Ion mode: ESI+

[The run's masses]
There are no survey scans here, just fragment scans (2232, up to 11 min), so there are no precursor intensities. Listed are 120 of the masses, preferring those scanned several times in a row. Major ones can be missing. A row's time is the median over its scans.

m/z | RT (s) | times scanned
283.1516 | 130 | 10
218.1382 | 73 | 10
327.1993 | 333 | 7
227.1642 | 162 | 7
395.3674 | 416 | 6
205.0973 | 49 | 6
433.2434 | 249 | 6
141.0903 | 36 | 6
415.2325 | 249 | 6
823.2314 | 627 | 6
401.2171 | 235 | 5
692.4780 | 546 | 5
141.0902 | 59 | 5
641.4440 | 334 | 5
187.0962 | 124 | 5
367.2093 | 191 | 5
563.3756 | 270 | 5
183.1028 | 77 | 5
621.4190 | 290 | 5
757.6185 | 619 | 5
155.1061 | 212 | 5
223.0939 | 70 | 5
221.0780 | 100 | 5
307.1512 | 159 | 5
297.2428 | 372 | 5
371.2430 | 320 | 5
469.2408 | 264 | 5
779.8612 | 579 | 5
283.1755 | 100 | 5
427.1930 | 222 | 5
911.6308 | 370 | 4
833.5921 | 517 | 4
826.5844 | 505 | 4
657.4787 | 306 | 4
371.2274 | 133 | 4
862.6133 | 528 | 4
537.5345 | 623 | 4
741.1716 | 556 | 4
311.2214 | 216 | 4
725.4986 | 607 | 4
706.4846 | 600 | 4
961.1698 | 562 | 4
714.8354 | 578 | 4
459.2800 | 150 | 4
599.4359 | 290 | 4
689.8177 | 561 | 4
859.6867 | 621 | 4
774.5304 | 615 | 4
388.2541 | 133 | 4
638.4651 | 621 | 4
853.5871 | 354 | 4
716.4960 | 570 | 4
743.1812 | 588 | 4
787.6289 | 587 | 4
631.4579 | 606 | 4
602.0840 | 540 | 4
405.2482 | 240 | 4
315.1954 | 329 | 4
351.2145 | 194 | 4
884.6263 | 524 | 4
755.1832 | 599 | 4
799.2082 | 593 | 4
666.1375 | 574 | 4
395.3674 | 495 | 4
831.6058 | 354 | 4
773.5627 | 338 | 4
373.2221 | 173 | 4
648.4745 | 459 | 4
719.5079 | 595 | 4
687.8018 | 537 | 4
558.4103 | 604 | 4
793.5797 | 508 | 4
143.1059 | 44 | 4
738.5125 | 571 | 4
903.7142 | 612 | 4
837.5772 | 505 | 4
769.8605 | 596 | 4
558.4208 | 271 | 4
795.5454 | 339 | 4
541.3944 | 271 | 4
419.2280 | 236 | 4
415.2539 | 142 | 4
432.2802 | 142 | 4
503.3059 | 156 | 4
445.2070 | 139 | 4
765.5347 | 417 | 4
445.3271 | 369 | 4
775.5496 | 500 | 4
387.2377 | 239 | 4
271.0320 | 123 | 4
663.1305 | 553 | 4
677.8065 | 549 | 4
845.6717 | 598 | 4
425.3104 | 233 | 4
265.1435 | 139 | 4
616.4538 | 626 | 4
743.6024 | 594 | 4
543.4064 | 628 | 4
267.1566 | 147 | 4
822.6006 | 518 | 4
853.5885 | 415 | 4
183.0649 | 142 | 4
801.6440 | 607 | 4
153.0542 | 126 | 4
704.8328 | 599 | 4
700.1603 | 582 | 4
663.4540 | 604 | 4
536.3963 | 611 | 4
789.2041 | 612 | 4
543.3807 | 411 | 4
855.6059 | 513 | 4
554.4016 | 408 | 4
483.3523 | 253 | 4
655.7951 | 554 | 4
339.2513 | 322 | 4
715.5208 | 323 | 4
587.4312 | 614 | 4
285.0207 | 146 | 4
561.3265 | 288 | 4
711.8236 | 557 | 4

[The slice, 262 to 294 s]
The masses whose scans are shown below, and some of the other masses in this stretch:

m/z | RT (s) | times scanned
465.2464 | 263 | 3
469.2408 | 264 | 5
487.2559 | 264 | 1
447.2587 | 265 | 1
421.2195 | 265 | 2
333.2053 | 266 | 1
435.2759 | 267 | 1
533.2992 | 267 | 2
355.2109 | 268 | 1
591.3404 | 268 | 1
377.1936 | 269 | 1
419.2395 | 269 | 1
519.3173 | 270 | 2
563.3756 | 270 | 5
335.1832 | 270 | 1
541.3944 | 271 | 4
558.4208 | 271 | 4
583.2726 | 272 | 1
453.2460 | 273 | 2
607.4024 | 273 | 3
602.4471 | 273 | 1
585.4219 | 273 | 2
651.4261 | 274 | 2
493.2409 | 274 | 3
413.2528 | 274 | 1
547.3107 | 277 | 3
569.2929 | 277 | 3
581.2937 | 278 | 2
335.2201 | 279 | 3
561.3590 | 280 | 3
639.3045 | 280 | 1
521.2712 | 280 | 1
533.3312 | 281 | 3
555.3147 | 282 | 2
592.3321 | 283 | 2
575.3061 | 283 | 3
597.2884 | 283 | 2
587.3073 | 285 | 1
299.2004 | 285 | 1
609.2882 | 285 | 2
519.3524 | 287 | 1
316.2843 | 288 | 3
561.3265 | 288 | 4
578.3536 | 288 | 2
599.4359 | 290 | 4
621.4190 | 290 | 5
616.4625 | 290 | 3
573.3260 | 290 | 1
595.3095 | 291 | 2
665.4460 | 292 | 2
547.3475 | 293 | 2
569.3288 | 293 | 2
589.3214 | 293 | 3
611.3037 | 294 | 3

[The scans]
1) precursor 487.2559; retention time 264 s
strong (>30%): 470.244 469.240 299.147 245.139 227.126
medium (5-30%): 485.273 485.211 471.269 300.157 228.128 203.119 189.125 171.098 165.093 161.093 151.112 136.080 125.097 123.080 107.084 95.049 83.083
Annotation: Fragments with one fitting formula: 151.112 C10H15O+, 95.049 C6H7O+. No confident formula. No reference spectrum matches.

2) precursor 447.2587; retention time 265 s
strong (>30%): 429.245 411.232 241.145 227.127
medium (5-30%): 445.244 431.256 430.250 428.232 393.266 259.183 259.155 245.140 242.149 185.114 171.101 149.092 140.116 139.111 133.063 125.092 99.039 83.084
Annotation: Tentative composition C23H35N4O5+. This scan alone may not settle the call.

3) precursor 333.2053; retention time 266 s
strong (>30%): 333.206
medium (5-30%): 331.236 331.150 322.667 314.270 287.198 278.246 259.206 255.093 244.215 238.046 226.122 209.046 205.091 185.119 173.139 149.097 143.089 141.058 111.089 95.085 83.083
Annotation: Tentative composition C20H29O4+.

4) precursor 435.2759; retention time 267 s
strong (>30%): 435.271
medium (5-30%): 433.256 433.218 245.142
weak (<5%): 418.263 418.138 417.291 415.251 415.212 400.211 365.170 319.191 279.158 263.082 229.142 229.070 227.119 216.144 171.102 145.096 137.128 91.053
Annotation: Tentative composition C25H39O6+. This scan alone may not settle the call.

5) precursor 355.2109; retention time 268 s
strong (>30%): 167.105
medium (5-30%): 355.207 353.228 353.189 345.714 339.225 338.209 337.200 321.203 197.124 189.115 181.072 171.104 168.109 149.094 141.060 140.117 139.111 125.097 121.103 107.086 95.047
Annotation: Tentative composition C19H31O6+. (p = 0.82).
Peak assignments: m/z 355.207 C19H31O6+ (precursor) | m/z 337.200 C19H29O5+ loss of H2O | m/z 167.105 C10H15O2+ | m/z 139.111 C9H15O+ | m/z 107.086 C8H11+
Possible structures for C19H30O6 [M+H]+ (probability): 15% C=C(C)C(=O)OCC(C)(C)C1OCC(CC)(C(C)C(=C)C(=O)O)CO1 | 4% CCC(CC(C)(C)C(=O)O)C(=O)OC1CC2CC1C1C(O)C(O)CC21 | 81% other

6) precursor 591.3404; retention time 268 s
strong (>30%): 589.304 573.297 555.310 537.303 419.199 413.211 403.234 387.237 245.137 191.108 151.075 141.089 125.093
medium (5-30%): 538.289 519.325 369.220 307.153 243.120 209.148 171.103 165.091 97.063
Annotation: Fragments with one fitting formula: 165.091 C10H13O2+, 151.075 C9H11O2+. No confident formula. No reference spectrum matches.

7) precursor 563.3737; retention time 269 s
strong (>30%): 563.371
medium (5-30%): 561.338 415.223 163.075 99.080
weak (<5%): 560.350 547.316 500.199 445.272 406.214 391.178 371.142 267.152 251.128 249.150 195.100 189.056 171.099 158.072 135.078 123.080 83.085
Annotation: Fragments with one fitting formula: 99.080 C6H11O+. No confident formula. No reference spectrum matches.

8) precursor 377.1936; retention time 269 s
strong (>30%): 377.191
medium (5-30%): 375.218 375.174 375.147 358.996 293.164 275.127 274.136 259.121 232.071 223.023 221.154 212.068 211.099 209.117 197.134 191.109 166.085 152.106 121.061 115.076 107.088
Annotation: Tentative composition C19H30NaO6+. Another ion of the same compound would help confirm this.

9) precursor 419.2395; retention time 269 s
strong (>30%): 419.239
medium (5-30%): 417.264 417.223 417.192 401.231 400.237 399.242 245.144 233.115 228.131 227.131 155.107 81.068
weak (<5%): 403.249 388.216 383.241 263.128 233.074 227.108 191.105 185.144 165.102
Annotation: Tentative composition C22H36NaO6+.

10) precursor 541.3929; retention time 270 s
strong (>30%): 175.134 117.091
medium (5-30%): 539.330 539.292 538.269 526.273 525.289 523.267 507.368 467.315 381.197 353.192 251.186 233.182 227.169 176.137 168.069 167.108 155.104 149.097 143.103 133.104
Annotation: Composition C27H57O10+; not identified further. This scan alone may not settle the call.

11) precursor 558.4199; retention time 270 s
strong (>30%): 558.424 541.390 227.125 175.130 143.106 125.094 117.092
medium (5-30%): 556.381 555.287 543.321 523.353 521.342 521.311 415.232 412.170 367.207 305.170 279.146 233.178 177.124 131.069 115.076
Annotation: Fragments with one fitting formula: 143.106 C8H15O2+, 115.076 C6H11O2+. No confident formula. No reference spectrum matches.

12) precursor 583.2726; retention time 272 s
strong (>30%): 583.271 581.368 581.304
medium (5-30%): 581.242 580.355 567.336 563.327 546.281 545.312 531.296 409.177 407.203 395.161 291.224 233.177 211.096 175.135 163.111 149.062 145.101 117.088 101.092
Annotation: Fragments with one fitting formula: 163.111 C11H15O+, 145.101 C11H13+. No confident formula. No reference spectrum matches.

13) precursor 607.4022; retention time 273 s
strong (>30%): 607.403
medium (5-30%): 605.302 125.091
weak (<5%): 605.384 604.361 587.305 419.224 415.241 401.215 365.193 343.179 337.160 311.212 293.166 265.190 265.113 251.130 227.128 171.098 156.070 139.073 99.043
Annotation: Tentative composition C29H60NaO11+. Another ion of the same compound would help confirm this.

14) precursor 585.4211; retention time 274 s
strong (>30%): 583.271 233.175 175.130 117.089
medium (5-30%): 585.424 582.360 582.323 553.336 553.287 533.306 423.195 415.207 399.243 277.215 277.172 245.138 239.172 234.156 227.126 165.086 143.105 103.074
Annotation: Tentative composition C29H61O11+. This scan alone may not settle the call. Much of the strong signal is not assigned to this ion.

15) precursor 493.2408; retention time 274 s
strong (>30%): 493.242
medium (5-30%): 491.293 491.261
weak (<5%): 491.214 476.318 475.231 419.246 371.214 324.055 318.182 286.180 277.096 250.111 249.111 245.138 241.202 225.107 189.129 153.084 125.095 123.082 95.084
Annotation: Tentative composition C24H38NaO9+. Another ion of the same compound would help confirm this.

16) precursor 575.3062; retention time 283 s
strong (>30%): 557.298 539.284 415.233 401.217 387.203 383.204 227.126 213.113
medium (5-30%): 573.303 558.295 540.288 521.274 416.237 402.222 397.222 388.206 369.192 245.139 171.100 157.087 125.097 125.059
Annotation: Tentative composition C28H47O12+.
Peak assignments: m/z 539.284 C28H43O10+ loss of 2 H2O | m/z 521.274 C28H41O9+ loss of 3 H2O | m/z 415.233 C21H35O8+ | m/z 401.217 C20H33O8+ | m/z 397.222 C21H33O7+ | m/z 383.204 C20H31O7+ | m/z 369.192 C19H29O7+ | m/z 245.139 C12H21O5+ | m/z 227.126 C12H19O4+ | m/z 125.059 C7H9O2+

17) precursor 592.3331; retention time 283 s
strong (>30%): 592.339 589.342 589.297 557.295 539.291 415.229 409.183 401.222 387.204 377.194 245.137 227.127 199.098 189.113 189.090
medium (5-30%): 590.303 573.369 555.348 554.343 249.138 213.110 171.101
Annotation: Tentative composition C28H50NO12+. This scan alone may not settle the call.

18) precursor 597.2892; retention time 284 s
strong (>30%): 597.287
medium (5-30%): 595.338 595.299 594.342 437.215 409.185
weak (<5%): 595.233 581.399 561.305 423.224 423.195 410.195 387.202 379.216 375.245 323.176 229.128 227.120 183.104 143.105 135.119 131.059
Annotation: Tentative composition C28H46NaO12+. This scan alone may not settle the call.

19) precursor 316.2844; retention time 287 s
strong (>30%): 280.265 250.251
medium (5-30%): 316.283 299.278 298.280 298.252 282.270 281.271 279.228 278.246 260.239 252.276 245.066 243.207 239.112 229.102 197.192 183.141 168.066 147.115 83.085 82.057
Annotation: Tentative composition C18H38NO3+.

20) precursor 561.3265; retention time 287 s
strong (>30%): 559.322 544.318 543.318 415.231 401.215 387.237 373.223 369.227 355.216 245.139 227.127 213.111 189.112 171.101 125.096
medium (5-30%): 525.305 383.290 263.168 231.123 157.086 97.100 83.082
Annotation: Tentative composition C28H49O11+.

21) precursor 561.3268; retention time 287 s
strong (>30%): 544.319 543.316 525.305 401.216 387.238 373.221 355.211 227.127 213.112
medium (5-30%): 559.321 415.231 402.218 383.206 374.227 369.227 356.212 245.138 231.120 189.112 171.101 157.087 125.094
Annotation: Tentative composition C28H49O11+.
Peak assignments: m/z 543.316 C28H47O10+ loss of H2O | m/z 525.305 C28H45O9+ loss of 2 H2O | m/z 415.231 C21H35O8+ | m/z 401.216 C20H33O8+ | m/z 387.238 C20H35O7+ | m/z 383.206 C20H31O7+ | m/z 373.221 C19H33O7+ | m/z 369.227 C20H33O6+ | m/z 355.211 C19H31O6+ | m/z 245.138 C12H21O5+ | m/z 227.127 C12H19O4+ | m/z 213.112 C11H17O4+ | m/z 189.112 C9H17O4+ | m/z 171.101 C9H15O3+

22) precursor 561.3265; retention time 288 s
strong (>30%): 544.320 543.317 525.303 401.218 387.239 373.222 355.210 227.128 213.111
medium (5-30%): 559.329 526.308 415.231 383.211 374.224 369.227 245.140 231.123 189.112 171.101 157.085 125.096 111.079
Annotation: Tentative composition C28H49O11+.
Peak assignments: m/z 543.317 C28H47O10+ loss of H2O | m/z 525.303 C28H45O9+ loss of 2 H2O | m/z 415.231 C21H35O8+ | m/z 401.218 C20H33O8+ | m/z 373.222 C19H33O7+ | m/z 369.227 C20H33O6+ | m/z 355.210 C19H31O6+ | m/z 227.128 C12H19O4+ | m/z 213.111 C11H17O4+ | m/z 189.112 C9H17O4+ | m/z 171.101 C9H15O3+ | m/z 157.085 C8H13O3+ | m/z 125.096 C8H13O+

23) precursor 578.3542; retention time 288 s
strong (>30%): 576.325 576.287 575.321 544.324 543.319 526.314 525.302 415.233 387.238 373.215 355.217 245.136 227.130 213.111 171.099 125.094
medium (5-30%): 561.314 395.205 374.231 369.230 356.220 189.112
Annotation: Composition C28H52NO11+; not identified further. This scan alone may not settle the call.

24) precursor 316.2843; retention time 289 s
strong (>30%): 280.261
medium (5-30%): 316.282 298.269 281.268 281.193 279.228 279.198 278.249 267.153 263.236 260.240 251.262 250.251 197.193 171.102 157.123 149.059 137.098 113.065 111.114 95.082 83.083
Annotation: Tentative composition C18H38NO3+.

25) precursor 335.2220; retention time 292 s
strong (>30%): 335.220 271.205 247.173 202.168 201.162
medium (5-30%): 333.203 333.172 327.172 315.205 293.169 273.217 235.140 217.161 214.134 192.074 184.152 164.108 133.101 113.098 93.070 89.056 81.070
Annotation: Tentative composition C20H31O4+.

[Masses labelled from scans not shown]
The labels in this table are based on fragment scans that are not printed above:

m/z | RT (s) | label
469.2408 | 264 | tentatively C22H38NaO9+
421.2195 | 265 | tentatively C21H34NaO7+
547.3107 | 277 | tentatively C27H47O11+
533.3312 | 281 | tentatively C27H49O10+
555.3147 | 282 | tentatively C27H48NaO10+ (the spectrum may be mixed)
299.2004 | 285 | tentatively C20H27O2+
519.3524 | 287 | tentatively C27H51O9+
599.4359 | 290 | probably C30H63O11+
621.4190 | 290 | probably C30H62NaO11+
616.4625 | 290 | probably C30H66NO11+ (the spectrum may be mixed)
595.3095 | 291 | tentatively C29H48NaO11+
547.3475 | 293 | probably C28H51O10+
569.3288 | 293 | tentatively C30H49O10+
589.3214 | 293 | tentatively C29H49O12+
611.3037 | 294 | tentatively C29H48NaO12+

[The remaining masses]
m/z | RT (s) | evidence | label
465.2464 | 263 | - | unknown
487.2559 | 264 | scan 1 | unknown
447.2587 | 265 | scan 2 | tentatively C23H35N4O5+
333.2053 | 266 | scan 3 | tentatively C20H29O4+
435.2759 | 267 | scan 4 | tentatively C25H39O6+
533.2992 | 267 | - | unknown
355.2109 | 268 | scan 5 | tentatively C19H31O6+
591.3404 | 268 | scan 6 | unknown
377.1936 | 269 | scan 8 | tentatively C19H30NaO6+
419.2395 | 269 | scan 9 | tentatively C22H36NaO6+
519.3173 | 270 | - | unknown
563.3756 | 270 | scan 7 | unknown
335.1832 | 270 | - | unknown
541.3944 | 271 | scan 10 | probably C27H57O10+
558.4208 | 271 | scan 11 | unknown
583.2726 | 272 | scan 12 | unknown
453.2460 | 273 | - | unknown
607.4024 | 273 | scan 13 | tentatively C29H60NaO11+
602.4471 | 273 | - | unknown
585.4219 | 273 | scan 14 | tentatively C29H61O11+ (the spectrum may be mixed)
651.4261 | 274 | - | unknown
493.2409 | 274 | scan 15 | tentatively C24H38NaO9+
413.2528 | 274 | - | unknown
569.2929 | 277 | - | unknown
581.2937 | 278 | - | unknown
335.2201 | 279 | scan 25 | tentatively C20H31O4+
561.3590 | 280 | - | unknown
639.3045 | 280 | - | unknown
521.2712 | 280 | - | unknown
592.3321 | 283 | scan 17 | tentatively C28H50NO12+
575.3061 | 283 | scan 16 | tentatively C28H47O12+
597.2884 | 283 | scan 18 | tentatively C28H46NaO12+
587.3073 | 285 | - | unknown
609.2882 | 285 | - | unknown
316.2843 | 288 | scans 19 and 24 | tentatively C18H38NO3+
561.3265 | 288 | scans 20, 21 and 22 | tentatively C28H49O11+
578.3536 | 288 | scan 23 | probably C28H52NO11+
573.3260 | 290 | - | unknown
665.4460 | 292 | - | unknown